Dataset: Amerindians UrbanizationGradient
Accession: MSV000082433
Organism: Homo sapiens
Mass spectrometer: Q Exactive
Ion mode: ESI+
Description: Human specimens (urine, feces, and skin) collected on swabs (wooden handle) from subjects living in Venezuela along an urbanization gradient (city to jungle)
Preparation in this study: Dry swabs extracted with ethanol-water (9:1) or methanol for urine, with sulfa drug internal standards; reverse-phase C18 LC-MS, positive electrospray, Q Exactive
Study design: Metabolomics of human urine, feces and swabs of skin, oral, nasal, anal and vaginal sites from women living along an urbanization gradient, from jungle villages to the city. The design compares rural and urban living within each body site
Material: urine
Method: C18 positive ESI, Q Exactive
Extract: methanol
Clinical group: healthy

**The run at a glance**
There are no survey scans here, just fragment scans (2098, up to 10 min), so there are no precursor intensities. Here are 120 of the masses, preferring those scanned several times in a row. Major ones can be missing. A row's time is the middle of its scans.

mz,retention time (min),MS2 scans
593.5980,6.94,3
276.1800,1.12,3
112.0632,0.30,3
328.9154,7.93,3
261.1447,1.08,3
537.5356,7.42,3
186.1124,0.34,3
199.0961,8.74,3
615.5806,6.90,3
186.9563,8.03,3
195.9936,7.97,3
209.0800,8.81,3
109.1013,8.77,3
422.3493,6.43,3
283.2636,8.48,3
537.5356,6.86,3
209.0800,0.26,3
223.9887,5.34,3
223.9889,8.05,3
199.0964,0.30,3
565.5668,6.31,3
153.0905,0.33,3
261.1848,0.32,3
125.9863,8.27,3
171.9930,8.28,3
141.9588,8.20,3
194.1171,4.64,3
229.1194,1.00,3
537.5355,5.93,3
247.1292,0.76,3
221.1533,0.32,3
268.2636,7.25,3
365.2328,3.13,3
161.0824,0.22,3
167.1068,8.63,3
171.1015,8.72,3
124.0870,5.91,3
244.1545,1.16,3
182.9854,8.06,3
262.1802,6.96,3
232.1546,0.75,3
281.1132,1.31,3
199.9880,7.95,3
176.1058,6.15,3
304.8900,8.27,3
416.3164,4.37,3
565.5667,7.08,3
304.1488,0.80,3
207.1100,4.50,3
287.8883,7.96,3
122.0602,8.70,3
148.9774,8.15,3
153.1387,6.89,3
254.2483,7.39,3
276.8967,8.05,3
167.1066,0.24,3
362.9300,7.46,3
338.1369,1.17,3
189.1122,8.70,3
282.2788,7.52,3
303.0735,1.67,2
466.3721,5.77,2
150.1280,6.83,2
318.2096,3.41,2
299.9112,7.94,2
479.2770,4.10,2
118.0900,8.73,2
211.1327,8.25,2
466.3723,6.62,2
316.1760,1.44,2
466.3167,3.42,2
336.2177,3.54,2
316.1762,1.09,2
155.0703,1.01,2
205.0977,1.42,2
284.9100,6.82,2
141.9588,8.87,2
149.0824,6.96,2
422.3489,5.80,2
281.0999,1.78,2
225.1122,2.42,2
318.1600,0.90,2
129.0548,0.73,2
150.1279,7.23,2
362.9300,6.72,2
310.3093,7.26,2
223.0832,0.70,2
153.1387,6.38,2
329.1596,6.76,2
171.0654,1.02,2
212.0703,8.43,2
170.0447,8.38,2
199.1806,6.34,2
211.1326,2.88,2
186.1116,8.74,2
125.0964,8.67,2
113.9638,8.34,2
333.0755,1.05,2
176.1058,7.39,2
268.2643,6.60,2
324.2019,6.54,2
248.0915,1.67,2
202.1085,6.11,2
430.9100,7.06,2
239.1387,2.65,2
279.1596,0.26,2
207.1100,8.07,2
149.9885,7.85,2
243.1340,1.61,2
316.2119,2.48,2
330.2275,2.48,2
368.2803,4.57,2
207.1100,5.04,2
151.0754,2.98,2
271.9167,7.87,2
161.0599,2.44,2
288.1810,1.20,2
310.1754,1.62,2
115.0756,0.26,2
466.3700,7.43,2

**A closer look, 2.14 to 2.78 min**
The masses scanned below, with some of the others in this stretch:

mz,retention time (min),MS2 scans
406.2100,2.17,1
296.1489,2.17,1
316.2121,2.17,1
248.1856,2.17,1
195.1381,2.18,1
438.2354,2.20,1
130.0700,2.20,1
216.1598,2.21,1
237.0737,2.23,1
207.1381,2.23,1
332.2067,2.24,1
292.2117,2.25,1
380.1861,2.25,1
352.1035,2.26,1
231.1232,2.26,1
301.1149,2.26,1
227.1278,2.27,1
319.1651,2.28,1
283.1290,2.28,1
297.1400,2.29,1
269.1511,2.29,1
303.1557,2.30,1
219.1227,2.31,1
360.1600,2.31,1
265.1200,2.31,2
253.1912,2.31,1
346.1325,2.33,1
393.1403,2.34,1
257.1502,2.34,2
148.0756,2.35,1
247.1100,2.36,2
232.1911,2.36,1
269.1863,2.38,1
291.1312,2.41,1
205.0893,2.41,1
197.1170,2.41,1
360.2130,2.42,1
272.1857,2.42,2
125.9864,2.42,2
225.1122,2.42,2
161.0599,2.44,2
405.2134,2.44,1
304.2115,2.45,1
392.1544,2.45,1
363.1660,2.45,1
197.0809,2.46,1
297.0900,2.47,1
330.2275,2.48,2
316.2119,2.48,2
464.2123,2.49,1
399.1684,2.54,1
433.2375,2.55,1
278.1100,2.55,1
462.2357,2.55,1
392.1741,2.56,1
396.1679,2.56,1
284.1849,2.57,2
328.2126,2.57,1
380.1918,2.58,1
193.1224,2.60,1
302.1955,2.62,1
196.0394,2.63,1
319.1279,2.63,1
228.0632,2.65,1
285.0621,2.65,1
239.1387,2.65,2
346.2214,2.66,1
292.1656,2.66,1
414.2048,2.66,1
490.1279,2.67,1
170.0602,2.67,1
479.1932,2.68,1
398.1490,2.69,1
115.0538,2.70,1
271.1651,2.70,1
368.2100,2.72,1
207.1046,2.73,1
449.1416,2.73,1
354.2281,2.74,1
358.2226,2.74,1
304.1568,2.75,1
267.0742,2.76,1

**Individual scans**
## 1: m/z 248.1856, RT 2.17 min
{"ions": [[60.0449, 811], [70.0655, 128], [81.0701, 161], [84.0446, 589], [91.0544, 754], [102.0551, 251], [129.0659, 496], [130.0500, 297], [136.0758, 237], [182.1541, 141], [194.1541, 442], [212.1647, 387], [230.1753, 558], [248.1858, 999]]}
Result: A weak lead: SPB 12:1;O4, C12H25NO4, [M+H]+. (p = 0.56).
Annotated peaks:
- 60.0449 C2H6NO+ loss of C10H20O3
- 70.0655 C4H8N+ loss of C8H18O4
- 81.0701 C6H9+
- 84.0446 C4H6NO+
- 91.0544 C7H7+
- 102.0551 C4H8NO2+ loss of C8H18O2
- 130.0500 C5H8NO3+
- 136.0758 C8H10NO+
- 182.1541 C11H20NO+
- 194.1541 C12H20NO+ loss of 3 H2O
- 212.1647 C12H22NO2+ loss of 2 H2O
- 230.1753 C12H24NO3+ loss of H2O
- 248.1858 C12H26NO4+ (precursor)

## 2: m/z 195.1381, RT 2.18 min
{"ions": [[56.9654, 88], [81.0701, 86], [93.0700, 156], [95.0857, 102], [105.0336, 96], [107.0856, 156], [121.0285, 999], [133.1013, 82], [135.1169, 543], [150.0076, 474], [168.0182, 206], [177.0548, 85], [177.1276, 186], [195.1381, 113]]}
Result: C12H19O2+; most likely C12H18O2 as [M+H]+. No structure assigned. Much of the strong signal is not assigned to this ion.

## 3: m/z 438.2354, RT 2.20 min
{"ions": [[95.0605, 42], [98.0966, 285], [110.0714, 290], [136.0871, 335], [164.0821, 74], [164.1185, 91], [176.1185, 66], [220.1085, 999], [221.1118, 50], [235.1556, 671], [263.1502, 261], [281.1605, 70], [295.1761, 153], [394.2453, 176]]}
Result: Neutral losses: CO2 to 394.2453, C8H13NO5 to 235.1556. By mass alone: 136.0871 C7H10N3+, 110.0714 C5H8N3+, 98.0966 C6H12N+. Possible markers: 110.0714 (histidine immonium). Candidate ion formulas, none certain: C20H32N5O6+ 0.16.

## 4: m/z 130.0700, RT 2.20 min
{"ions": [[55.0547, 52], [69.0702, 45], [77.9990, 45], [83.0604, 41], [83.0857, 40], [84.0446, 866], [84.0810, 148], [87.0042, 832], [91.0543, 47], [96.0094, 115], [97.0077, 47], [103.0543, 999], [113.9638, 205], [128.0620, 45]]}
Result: By mass alone: 84.0810 C5H10N+, 55.0547 C4H7+.

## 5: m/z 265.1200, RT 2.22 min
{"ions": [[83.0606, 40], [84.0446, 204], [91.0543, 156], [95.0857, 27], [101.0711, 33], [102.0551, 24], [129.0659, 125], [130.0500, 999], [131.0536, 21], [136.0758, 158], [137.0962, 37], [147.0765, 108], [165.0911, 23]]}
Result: Phenylacetylglutamine, C13H16N2O4, [M+H]+, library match (level 2). SMILES NC(=O)CCC(NC(=O)Cc1ccccc1)C(=O)O.
Annotated peaks:
- 83.0606 C4H7N2+ loss of C9H10O4
- 84.0446 C4H6NO+ loss of C9H11NO3
- 91.0543 C7H7+ benzyl/tropylium
- 101.0711 C4H9N2O+ loss of C9H8O3
- 102.0551 C4H8NO2+ loss of C9H9NO2
- 129.0659 C5H9N2O2+ loss of C8H8O2
- 130.0500 C5H8NO3+ loss of C8H9NO
- 136.0758 C8H10NO+ loss of C5H7NO3
- 147.0765 C5H11N2O3+ loss of C8H6O

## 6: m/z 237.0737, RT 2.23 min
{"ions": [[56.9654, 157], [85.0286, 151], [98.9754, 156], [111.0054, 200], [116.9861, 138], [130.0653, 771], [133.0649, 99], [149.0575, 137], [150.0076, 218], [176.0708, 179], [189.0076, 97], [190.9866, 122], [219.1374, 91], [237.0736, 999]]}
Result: Best ion formula, uncertain: C10H14NaO5+. This spectrum alone may not be enough to confirm it.

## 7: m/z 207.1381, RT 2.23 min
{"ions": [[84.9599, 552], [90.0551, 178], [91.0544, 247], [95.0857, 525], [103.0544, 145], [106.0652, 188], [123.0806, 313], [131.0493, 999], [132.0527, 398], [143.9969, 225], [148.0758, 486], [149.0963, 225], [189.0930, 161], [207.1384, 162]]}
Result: Ion formula C13H19O2+; adduct and structure open. This scan alone may not settle the call. Much of the strong signal is not assigned to this ion.

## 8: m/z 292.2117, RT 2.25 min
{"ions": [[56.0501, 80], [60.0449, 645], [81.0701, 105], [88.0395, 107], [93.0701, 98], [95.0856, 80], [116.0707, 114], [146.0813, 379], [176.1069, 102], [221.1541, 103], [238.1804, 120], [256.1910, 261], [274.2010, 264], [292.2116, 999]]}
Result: C14H30NO5+; most likely C14H29NO5 as [M+H]+. No structure assigned. (p = 0.96).
Annotated peaks:
- 56.0501 C3H6N+
- 60.0449 C2H6NO+
- 81.0701 C6H9+
- 88.0395 C3H6NO2+
- 93.0701 C7H9+
- 95.0856 C7H11+
- 116.0707 C5H10NO2+ loss of C9H20O3
- 146.0813 C6H12NO3+ loss of C8H18O2
- 176.1069 C11H14NO+
- 221.1541 C14H21O2+
- 238.1804 C14H24NO2+ loss of 3 H2O
- 256.1910 C14H26NO3+ loss of 2 H2O
- 274.2010 C14H28NO4+ loss of H2O
- 292.2116 C14H30NO5+ (precursor)

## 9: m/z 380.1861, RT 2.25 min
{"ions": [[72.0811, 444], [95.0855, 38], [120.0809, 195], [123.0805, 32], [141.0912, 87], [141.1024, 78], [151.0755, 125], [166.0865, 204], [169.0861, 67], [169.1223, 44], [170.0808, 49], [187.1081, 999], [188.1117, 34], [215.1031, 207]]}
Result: By mass alone: 120.0809 C8H10N+, 72.0811 C4H10N+. Possible markers: 120.0809 (phenylalanine immonium). Candidate ion formulas, none certain: C15H30N3O6S+ 0.09.

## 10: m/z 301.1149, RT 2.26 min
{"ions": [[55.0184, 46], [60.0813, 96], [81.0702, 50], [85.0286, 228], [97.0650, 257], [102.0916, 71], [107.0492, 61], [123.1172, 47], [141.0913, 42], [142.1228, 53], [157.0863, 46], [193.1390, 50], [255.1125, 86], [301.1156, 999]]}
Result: Candidate ion formulas, none certain: C11H17N4O6+ 0.70. If right, neutral C11H16N4O6, [M+H]+. If C11H17N4O6+: fragments: 157.0863 C8H13O3+, 142.1228 C8H16NO+, 141.0913 C8H13O2+, 123.1172 C9H15+, 107.0492 C7H7O+, 102.0916 C5H12NO+, 97.0650 C6H9O+, 85.0286 C4H5O2+, 81.0702 C6H9+, 60.0813 C3H10N+, 55.0184 C3H3O+.

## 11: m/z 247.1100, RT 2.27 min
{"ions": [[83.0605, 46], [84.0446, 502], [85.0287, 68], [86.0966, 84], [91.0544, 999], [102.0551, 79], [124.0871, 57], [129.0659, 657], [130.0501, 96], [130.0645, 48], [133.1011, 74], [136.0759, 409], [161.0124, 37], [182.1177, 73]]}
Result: C13H15N2O3+; most likely C13H14N2O3 as [M+H]+. No structure assigned. (p = 0.82).
Annotated peaks:
- 83.0605 C4H7N2+ loss of C9H8O3
- 84.0446 C4H6NO+ loss of C9H9NO2
- 85.0287 C4H5O2+ loss of C9H10N2O
- 91.0544 C7H7+ loss of C6H8N2O3
- 102.0551 C4H8NO2+ loss of C9H7NO
- 129.0659 C5H9N2O2+ loss of C8H6O
- 130.0501 C5H8NO3+ loss of C8H7N
- 130.0645 C9H8N+ loss of C4H7NO3
- 133.1011 C10H13+ loss of C3H2N2O3
- 136.0759 C8H10NO+ loss of C5H5NO2

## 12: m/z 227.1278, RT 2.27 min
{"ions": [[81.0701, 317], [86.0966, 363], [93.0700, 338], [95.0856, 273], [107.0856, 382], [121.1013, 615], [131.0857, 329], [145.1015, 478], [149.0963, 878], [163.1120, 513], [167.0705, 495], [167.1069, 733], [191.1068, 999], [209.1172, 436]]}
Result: Neutral losses: H2O to 209.1172, 2 H2O to 191.1068, C2H4O2 to 167.1069, CH2O2 + H2O to 163.1120. By mass alone: 163.1120 C11H15O+, 149.0963 C10H13O+, 121.1013 C9H13+, 107.0856 C8H11+, 95.0856 C7H11+, 93.0700 C7H9+, 86.0966 C5H12N+, 81.0701 C6H9+. Possible markers: 86.0966 (leucine or isoleucine immonium).

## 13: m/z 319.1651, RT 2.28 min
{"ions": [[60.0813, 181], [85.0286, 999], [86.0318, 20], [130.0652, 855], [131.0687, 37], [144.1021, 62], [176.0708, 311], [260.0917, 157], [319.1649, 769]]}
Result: Tentatively C[N+](C)(C)CC(CC(=O)[O-])OC(=O)Cc1c[nH]c2ccccc12 (C17H22N2O4, [M+H]+). (p = 0.63). Likely class: Indoles and derivatives.
Annotated peaks:
- 60.0813 C3H10N+
- 85.0286 C4H5O2+
- 130.0652 C9H8N+ loss of C8H15NO4
- 144.1021 C7H14NO2+ loss of C10H9NO2
- 176.0708 C10H10NO2+ loss of C7H13NO2
- 260.0917 C14H14NO4+ loss of C3H9N
- 319.1649 C17H23N2O4+ (precursor)
Ranked candidates for C17H22N2O4 [M+H]+:
- C[N+](C)(C)CC(CC(=O)[O-])OC(=O)Cc1c[nH]c2ccccc12, p=63%
- something else, p=37%

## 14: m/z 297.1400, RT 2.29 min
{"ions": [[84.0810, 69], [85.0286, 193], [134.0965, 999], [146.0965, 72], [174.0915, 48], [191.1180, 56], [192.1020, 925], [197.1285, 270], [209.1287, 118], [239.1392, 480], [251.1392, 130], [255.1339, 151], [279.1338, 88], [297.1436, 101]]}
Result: By mass alone: 146.0965 C10H12N+, 134.0965 C9H12N+, 85.0286 C4H5O2+, 84.0810 C5H10N+.

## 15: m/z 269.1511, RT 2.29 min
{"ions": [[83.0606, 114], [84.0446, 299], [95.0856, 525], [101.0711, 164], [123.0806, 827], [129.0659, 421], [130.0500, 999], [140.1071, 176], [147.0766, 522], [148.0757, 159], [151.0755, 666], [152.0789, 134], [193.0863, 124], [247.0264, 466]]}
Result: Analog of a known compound (CC=CC=CC(=O)NC(CCC(N)=O)C(=O)O); mass difference +28.0313, +C2H4. 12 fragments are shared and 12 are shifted. Likely C13H20N2O4, observed as [M+H]+. The formula is firmer than the structure.
Annotated peaks:
- 83.0606 C4H7N2+ loss of C9H14O4
- 84.0446 C4H6NO+ loss of C9H15NO3
- 95.0856 C7H11+ loss of C6H10N2O4
- 101.0711 C4H9N2O+ loss of C9H12O3
- 123.0806 C8H11O+ loss of C5H10N2O3
- 129.0659 C5H9N2O2+ loss of C8H12O2
- 130.0500 C5H8NO3+ loss of C8H13NO
- 140.1071 C8H14NO+ loss of C5H7NO3
- 147.0766 C5H11N2O3+ loss of C8H10O
- 151.0755 C9H11O2+ loss of C4H10N2O2

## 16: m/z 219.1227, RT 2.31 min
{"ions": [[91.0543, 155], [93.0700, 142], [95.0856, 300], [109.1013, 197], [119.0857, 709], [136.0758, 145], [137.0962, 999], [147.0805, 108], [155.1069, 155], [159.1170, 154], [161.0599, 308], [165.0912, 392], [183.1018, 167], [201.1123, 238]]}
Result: Tentatively 4-hydroxydecanedioic acid, O=C(O)CCCCCC(O)CCC(=O)O or a related isomer (C10H18O5, [M+H]+). (p = 0.67).
Annotated peaks:
- 91.0543 C7H7+
- 93.0700 C7H9+
- 95.0856 C7H11+ loss of C3H8O5
- 109.1013 C8H13+ loss of C2H6O5
- 119.0857 C9H11+
- 137.0962 C9H13O+
- 147.0805 C10H11O+
- 155.1069 C9H15O2+ loss of CH2O2 + H2O
- 165.0912 C10H13O2+ loss of 3 H2O
- 183.1018 C10H15O3+ loss of 2 H2O
- 201.1123 C10H17O4+ loss of H2O

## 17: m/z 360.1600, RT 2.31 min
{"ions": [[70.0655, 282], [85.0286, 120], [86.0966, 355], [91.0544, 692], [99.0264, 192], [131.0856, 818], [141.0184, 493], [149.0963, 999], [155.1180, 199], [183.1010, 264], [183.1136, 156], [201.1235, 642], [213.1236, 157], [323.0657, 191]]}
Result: By mass alone: 149.0963 C10H13O+, 131.0856 C10H11+, 91.0544 C7H7+, 86.0966 C5H12N+, 85.0286 C4H5O2+, 70.0655 C4H8N+. Possible markers: 91.0544 (benzyl or tropylium), 86.0966 (leucine or isoleucine immonium), 70.0655 (proline immonium).

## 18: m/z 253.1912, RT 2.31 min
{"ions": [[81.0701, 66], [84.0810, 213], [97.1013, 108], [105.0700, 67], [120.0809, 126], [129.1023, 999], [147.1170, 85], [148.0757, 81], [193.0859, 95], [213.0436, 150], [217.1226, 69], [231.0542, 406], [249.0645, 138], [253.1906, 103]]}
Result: Best ion formula, uncertain: C14H25N2O2+. (p = 0.53).
Annotated peaks:
- 81.0701 C6H9+ loss of C8H16N2O2
- 84.0810 C5H10N+ loss of C9H15NO2
- 97.1013 C7H13+ loss of C7H12N2O2
- 105.0700 C8H9+ loss of C6H16N2O2
- 120.0809 C8H10N+ loss of C6H15NO2
- 129.1023 C6H13N2O+ loss of C8H12O
- 147.1170 C11H15+ loss of C3H10N2O2
- 253.1906 C14H25N2O2+ (precursor)

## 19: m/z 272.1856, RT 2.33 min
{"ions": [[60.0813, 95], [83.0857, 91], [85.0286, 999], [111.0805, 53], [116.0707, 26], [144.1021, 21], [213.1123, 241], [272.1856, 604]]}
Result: Lipid: CAR 7:1 (C14H25NO4, [M+H]+). Double-bond position and branching are not determined.
Annotated peaks:
- 60.0813 C3H10N+
- 83.0857 C6H11+ loss of C8H15NO4
- 85.0286 C4H5O2+ loss of C10H21NO2
- 111.0805 C7H11O+ loss of C7H15NO3
- 213.1123 C11H17O4+ loss of C3H9N
- 272.1856 C14H26NO4+ (precursor)

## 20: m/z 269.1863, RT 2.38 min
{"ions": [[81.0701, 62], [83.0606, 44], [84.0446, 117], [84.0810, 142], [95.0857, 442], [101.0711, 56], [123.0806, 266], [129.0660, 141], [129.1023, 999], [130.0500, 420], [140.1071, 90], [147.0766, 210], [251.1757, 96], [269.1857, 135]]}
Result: Ion formula C14H25N2O3+; adduct and structure open. (p = 0.99).
Annotated peaks:
- 81.0701 C6H9+ loss of C8H16N2O3
- 83.0606 C4H7N2+ loss of C10H18O3
- 84.0446 C4H6NO+ loss of C10H19NO2
- 84.0810 C5H10N+ loss of C9H15NO3
- 95.0857 C7H11+ loss of C7H14N2O3
- 101.0711 C4H9N2O+ loss of C10H16O2
- 123.0806 C8H11O+ loss of C6H14N2O2
- 129.0660 C5H9N2O2+ loss of C9H16O
- 129.1023 C6H13N2O+ loss of C8H12O2
- 130.0500 C5H8NO3+ loss of C9H17N
- 140.1071 C8H14NO+ loss of C6H11NO2
- 147.0766 C5H11N2O3+ loss of C9H14
- 251.1757 C14H23N2O2+ loss of H2O
- 269.1857 C14H25N2O3+ (precursor)

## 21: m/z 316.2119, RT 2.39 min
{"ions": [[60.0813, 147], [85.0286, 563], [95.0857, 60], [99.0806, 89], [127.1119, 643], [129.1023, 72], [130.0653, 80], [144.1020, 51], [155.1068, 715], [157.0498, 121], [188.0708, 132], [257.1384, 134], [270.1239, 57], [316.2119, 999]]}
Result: acylcarnitine; CAR 9:1;O; C16H29NO5; [M+H]+.
Annotated peaks:
- 60.0813 C3H10N+
- 85.0286 C4H5O2+
- 95.0857 C7H11+
- 99.0806 C6H11O+
- 127.1119 C8H15O+ loss of C8H15NO4
- 130.0653 C9H8N+
- 144.1020 C7H14NO2+ loss of C9H16O3
- 155.1068 C9H15O2+ loss of C7H15NO3
- 157.0498 C7H9O4+ loss of C9H21NO
- 257.1384 C13H21O5+ loss of C3H9N
- 316.2119 C16H30NO5+ (precursor)

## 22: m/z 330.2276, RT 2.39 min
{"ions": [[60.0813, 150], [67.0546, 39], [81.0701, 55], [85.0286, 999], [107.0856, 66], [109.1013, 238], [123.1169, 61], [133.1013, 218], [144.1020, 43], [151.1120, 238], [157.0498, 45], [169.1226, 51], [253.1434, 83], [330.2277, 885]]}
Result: Lipid: CAR 10:1;O (C17H31NO5, [M+H]+).
Annotated peaks:
- 60.0813 C3H10N+
- 81.0701 C6H9+
- 85.0286 C4H5O2+
- 107.0856 C8H11+
- 109.1013 C8H13+
- 123.1169 C9H15+
- 133.1013 C10H13+
- 144.1020 C7H14NO2+ loss of C10H18O3
- 151.1120 C10H15O+ loss of C7H17NO4
- 157.0498 C7H9O4+ loss of C10H23NO
- 169.1226 C10H17O2+ loss of C7H15NO3
- 253.1434 C14H21O4+
- 330.2277 C17H32NO5+ (precursor)

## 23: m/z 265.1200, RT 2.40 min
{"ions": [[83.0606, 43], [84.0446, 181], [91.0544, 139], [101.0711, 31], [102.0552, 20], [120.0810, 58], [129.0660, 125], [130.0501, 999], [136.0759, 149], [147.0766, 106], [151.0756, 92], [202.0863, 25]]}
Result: [M+H]+ of Phenylacetylglutamine (C13H16N2O4); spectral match. NC(=O)CCC(NC(=O)Cc1ccccc1)C(=O)O.
Annotated peaks:
- 83.0606 C4H7N2+ loss of C9H10O4
- 84.0446 C4H6NO+ loss of C9H11NO3
- 91.0544 C7H7+ benzyl/tropylium
- 101.0711 C4H9N2O+ loss of C9H8O3
- 102.0552 C4H8NO2+ loss of C9H9NO2
- 129.0660 C5H9N2O2+ loss of C8H8O2
- 130.0501 C5H8NO3+ loss of C8H9NO
- 136.0759 C8H10NO+ loss of C5H7NO3
- 147.0766 C5H11N2O3+ loss of C8H6O

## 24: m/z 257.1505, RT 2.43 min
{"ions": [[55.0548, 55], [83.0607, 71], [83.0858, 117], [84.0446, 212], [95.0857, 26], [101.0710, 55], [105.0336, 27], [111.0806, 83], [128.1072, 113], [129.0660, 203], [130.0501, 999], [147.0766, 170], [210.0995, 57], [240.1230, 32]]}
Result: C12H21N2O4+; most likely C12H20N2O4 as [M+H]+. No structure assigned. (p = 0.73). Likely class: Carboxylic acids and derivatives.
Annotated peaks:
- 55.0548 C4H7+
- 83.0607 C4H7N2+ loss of C8H14O4
- 83.0858 C6H11+ loss of C6H10N2O4
- 84.0446 C4H6NO+ loss of C8H15NO3
- 101.0710 C4H9N2O+ loss of C8H12O3
- 111.0806 C7H11O+ loss of C5H10N2O3
- 128.1072 C7H14NO+ loss of C5H7NO3
- 129.0660 C5H9N2O2+ loss of C7H12O2
- 130.0501 C5H8NO3+ loss of C7H13NO
- 147.0766 C5H11N2O3+ loss of C7H10O
Ranked candidates for C12H20N2O4 [M+H]+:
- N(2)-[(2E)-3-methylhex-2-enoyl]-glutamine, CCCC(C)=CC(=O)NC(CCC(N)=O)C(=O)O, p=17%
- 5-amino-2-(hept-2-enoylamino)-5-oxopentanoic acid, CCCCC=CC(=O)NC(CCC(N)=O)C(=O)O (in silico), p=6%
- something else, p=77%

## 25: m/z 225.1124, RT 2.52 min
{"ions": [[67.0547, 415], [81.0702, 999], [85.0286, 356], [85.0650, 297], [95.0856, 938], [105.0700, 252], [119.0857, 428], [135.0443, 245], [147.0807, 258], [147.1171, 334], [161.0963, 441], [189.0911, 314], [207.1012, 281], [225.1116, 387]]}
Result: Ion formula C12H17O4+; adduct and structure open. (p = 1.00).
Annotated peaks:
- 67.0547 C5H7+ loss of C7H10O4
- 81.0702 C6H9+ loss of C6H8O4
- 85.0286 C4H5O2+ loss of C8H12O2
- 85.0650 C5H9O+ loss of C7H8O3
- 95.0856 C7H11+ loss of C5H6O4
- 105.0700 C8H9+ loss of C4H8O4
- 119.0857 C9H11+ loss of C3H6O4
- 135.0443 C8H7O2+ loss of C4H10O2
- 147.0807 C10H11O+ loss of C2H6O3
- 147.1171 C11H15+ loss of CH2O4
- 161.0963 C11H13O+ loss of CH2O2 + H2O
- 189.0911 C12H13O2+ loss of 2 H2O
- 207.1012 C12H15O3+ loss of H2O
- 225.1116 C12H17O4+ (precursor)

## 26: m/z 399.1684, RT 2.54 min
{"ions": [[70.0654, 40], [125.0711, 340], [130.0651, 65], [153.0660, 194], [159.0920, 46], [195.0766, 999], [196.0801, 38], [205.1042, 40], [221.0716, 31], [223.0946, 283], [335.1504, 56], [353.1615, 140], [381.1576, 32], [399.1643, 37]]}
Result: C20H23N4O5+; most likely C20H22N4O5 as [M+H]+. No structure assigned. (p = 1.00).
Annotated peaks:
- 70.0654 C4H8N+
- 125.0711 C6H9N2O+
- 130.0651 C9H8N+
- 153.0660 C7H9N2O2+
- 159.0920 C10H11N2+
- 195.0766 C9H11N2O3+
- 223.0946 C10H13N3O3+•
- 335.1504 C19H19N4O2+ loss of CH2O2 + H2O
- 353.1615 C19H21N4O3+ loss of CH2O2
- 399.1643 C20H23N4O5+ (precursor)
Ranked candidates for C20H22N4O5 [M+H]+:
- O=C(CC1NC(=O)C2CCCN2C1=O)NC(Cc1c[nH]c2ccccc12)C(=O)O (in silico), p=21%
- something else, p=79%

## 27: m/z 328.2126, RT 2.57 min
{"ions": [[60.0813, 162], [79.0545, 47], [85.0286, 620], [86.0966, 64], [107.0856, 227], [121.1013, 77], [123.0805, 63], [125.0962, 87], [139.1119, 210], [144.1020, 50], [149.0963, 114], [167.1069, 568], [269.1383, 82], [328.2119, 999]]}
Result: Level 3: CAR 10:2;O | C17H29NO5 | [M+H]+.
Annotated peaks:
- 60.0813 C3H10N+
- 79.0545 C6H7+
- 85.0286 C4H5O2+
- 86.0966 C5H12N+
- 107.0856 C8H11+
- 121.1013 C9H13+
- 123.0805 C8H11O+
- 125.0962 C8H13O+
- 139.1119 C9H15O+ loss of C8H15NO4
- 144.1020 C7H14NO2+ loss of C10H16O3
- 149.0963 C10H13O+ loss of C7H17NO4
- 167.1069 C10H15O2+ loss of C7H15NO3
- 269.1383 C14H21O5+ loss of C3H9N
- 328.2119 C17H30NO5+ (precursor)

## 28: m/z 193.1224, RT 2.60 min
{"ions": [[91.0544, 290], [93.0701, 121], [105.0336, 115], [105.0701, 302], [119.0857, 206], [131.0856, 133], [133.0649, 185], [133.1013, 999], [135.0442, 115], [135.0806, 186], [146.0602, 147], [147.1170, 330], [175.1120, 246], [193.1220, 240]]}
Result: Ion formula C12H17O2+; adduct and structure open. (p = 1.00).
Annotated peaks:
- 91.0544 C7H7+ loss of C5H10O2
- 93.0701 C7H9+ loss of C5H8O2
- 105.0336 C7H5O+ loss of C5H12O
- 105.0701 C8H9+ loss of C4H8O2
- 119.0857 C9H11+ loss of C3H6O2
- 131.0856 C10H11+ loss of C2H6O2
- 133.0649 C9H9O+ loss of C3H8O
- 133.1013 C10H13+ loss of C2H4O2
- 135.0442 C8H7O2+ loss of C4H10
- 135.0806 C9H11O+ loss of C3H6O
- 147.1170 C11H15+ loss of CH2O2
- 175.1120 C12H15O+ loss of H2O
- 193.1220 C12H17O2+ (precursor)

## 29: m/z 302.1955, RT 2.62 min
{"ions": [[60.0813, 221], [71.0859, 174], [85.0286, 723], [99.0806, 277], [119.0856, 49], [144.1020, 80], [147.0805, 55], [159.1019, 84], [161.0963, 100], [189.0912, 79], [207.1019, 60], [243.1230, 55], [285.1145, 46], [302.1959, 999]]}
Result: acylcarnitine; CAR 8:1;O; C15H27NO5; [M+H]+. The places of the oxygens and of any double bond are not determined.
Annotated peaks:
- 60.0813 C3H10N+
- 71.0859 C5H11+
- 85.0286 C4H5O2+
- 99.0806 C6H11O+
- 119.0856 C9H11+
- 144.1020 C7H14NO2+ loss of C8H14O3
- 147.0805 C10H11O+
- 159.1019 C8H15O3+ loss of C7H13NO2
- 161.0963 C11H13O+
- 189.0912 C12H13O2+
- 207.1019 C12H15O3+
- 243.1230 C12H19O5+ loss of C3H9N
- 302.1959 C15H28NO5+ (precursor)

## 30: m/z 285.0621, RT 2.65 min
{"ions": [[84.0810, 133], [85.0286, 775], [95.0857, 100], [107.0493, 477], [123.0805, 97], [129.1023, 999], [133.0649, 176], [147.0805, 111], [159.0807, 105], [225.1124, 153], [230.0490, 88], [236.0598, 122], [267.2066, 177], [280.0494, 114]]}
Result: C10H13ClF3N2O2+ fits the precursor's mass; [M+H]+ of C10H12ClF3N2O2. Structure not assigned.
Annotated peaks:
- 84.0810 C5H10N+
- 85.0286 C4H5O2+
- 95.0857 C7H11+ loss of C3H2ClF3N2O2
- 107.0493 C7H7O+ loss of C3H6ClF3N2O
- 123.0805 C8H11O+ loss of C2H2ClF3N2O
- 129.1023 C6H13N2O+ loss of C4ClF3O
- 133.0649 C9H9O+
- 147.0805 C10H11O+

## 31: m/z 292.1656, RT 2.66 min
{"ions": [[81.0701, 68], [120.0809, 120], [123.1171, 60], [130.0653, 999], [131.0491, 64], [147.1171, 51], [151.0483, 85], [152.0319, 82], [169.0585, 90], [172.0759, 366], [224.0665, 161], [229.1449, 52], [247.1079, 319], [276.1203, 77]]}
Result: Ion formula C15H22N3O3+; adduct and structure open. (p = 0.98).
Annotated peaks:
- 81.0701 C6H9+
- 120.0809 C8H10N+ loss of C7H12N2O3
- 123.1171 C9H15+ loss of C6H7N3O3
- 130.0653 C9H8N+ loss of C6H14N2O3
- 131.0491 C9H7O+ loss of C6H15N3O2
- 147.1171 C11H15+ loss of C4H7N3O3
- 172.0759 C11H10NO+ loss of C4H12N2O2
- 247.1079 C13H15N2O3+ loss of C2H7N
Ranked candidates for C15H18N2O3 [M+NH4]+:
- 4-[3-(1H-indol-3-yl)propanoylamino]butanoic acid, O=C(O)CCCNC(=O)CCc1c[nH]c2ccccc12 (in silico), p=10%
- ethyl 2-[3-(1H-indol-3-yl)propanoylamino]acetate, CCOC(=O)CNC(=O)CCc1c[nH]c2ccccc12, p=3%
- something else, p=87%

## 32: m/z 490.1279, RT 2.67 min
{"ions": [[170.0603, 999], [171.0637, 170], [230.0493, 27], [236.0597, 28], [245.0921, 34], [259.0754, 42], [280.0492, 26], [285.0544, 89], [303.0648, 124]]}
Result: Candidate ion formulas, none certain: C22H24N3O8S+ 0.18.

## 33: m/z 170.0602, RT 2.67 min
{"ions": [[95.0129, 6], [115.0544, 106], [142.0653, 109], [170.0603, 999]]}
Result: Ion formula C11H8NO+; adduct and structure open. (p = 1.00).
Annotated peaks:
- 115.0544 C9H7+ loss of C2HNO
- 142.0653 C10H8N+ loss of CO
- 170.0603 C11H8NO+ (precursor)
Ranked candidates:
- 3-amino-2-naphthoic acid, Nc1cc2ccccc2cc1C(=O)O as [M+H-H2O]+, p=26%
- O=C1Cc2cncc3cccc1c23 as [M+H]+, p=3%
- something else, p=71%

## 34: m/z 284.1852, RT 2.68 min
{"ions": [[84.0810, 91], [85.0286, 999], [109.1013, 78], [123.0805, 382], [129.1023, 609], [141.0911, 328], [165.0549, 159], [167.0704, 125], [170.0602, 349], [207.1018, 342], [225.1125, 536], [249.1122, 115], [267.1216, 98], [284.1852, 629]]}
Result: Lipid: CAR 8:2 (C15H25NO4, [M+H]+). Double-bond position and branching are not determined.
Annotated peaks:
- 84.0810 C5H10N+
- 85.0286 C4H5O2+ loss of C11H21NO2
- 109.1013 C8H13+ loss of C7H13NO4
- 123.0805 C8H11O+ loss of C7H15NO3
- 141.0911 C8H13O2+ loss of C7H13NO2
- 167.0704 C9H11O3+ loss of C6H15NO
- 207.1018 C12H15O3+
- 225.1125 C12H17O4+ loss of C3H9N
- 284.1852 C15H26NO4+ (precursor)

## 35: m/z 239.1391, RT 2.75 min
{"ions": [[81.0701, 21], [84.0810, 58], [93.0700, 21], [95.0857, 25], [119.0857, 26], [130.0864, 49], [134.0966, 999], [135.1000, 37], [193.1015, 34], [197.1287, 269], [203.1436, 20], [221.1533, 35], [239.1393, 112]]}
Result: C12H19N2O3+; most likely C12H18N2O3 as [M+H]+. No structure assigned. (p = 0.97).
Annotated peaks:
- 84.0810 C5H10N+ loss of C7H9NO3
- 130.0864 C6H12NO2+ loss of C6H7NO
- 134.0966 C9H12N+ loss of C3H7NO3
- 197.1287 C10H17N2O2+ loss of C2H2O
- 239.1393 C12H19N2O3+ (precursor)
Ranked candidates for C12H18N2O3 [M+H]+:
- CC(=O)NC(CCCCn1cccc1)C(=O)O (in silico), p=20%
- something else, p=80%

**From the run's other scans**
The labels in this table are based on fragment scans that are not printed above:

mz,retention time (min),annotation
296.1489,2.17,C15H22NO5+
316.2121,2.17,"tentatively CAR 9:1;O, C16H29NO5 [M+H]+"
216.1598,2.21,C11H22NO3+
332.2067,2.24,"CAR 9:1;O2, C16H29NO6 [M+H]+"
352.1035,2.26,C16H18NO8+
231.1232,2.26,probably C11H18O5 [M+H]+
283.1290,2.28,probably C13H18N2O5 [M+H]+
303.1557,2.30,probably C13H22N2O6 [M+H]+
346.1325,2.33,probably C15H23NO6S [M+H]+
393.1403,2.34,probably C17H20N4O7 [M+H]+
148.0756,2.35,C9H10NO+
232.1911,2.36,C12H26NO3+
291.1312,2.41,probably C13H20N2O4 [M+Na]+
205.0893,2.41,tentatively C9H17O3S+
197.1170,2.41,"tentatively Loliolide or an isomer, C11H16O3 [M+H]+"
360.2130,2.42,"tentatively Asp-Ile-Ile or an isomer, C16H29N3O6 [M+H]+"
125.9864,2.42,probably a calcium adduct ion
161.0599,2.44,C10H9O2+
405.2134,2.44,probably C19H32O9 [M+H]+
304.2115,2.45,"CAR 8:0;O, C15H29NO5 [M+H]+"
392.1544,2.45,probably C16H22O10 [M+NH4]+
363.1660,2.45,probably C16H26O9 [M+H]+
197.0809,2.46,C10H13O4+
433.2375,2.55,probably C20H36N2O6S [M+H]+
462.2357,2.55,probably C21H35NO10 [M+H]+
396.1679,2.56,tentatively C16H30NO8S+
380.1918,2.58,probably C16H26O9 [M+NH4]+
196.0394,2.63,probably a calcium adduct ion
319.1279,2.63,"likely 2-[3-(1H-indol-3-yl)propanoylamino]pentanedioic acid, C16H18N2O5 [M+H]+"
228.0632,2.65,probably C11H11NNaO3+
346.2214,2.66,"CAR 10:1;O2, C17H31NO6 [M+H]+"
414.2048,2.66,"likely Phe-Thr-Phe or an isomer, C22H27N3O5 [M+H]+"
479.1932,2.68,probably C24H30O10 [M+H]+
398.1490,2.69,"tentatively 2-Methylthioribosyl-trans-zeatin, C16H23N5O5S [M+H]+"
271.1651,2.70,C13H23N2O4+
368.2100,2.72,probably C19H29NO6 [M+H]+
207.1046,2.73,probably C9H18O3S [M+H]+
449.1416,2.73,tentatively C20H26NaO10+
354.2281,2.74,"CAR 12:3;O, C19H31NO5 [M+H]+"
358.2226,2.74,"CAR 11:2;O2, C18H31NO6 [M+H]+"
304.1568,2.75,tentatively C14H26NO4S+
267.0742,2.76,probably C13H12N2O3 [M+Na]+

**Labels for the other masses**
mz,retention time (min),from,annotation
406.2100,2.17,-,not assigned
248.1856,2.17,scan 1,"tentatively SPB 12:1;O4, C12H25NO4 [M+H]+"
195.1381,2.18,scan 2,probably C12H18O2 [M+H]+ (the spectrum may be mixed)
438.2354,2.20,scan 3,not assigned
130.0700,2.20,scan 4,not assigned
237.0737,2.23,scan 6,tentatively C10H14NaO5+
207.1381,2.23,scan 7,probably C13H19O2+ (the spectrum may be mixed)
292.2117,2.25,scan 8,probably C14H29NO5 [M+H]+
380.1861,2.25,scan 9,not assigned
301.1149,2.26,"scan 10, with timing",probably [M+2Na-H]+ of the molecule that gives 257.1502 (C12H20N2O4)
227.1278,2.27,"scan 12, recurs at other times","not assigned (perhaps background, or a peak's tail)"
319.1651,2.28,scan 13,"tentatively C[N+](C)(C)CC(CC(=O)[O-])OC(=O)Cc1c[nH]c2ccccc12, C17H22N2O4 [M+H]+"
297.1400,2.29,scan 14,not assigned
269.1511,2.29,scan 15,probably C13H20N2O4 [M+H]+
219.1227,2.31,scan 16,"tentatively 4-hydroxydecanedioic acid or an isomer, C10H18O5 [M+H]+"
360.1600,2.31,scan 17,not assigned
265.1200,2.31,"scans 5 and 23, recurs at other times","putatively Phenylacetylglutamine, C13H16N2O4 [M+H]+ (perhaps background, or a peak's tail)"
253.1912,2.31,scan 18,tentatively C14H25N2O2+
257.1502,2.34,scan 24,probably C12H20N2O4 [M+H]+
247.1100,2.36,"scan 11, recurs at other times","probably C13H14N2O3 [M+H]+ (perhaps background, or a peak's tail)"
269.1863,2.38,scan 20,C14H25N2O3+
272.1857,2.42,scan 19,"CAR 7:1, C14H25NO4 [M+H]+"
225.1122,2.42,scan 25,C12H17O4+
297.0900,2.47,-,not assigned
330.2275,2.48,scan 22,"CAR 10:1;O, C17H31NO5 [M+H]+"
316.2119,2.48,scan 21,"CAR 9:1;O, C16H29NO5 [M+H]+"
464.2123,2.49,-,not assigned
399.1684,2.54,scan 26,probably C20H22N4O5 [M+H]+
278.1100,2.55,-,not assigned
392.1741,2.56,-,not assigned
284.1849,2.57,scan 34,"CAR 8:2, C15H25NO4 [M+H]+"
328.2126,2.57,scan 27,"CAR 10:2;O, C17H29NO5 [M+H]+"
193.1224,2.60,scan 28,C12H17O2+
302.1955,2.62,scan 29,"CAR 8:1;O, C15H27NO5 [M+H]+"
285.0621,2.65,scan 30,probably C10H12ClF3N2O2 [M+H]+
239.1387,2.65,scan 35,probably C12H18N2O3 [M+H]+
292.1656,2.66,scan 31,C15H22N3O3+
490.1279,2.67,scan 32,not assigned
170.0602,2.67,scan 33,C11H8NO+
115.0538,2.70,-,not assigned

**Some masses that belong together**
- At 2.34 min, 2 masses probably come from one molecule, C12H20N2O4: 257.1502 [M+H]+ and 301.1149 [M+2Na-H]+.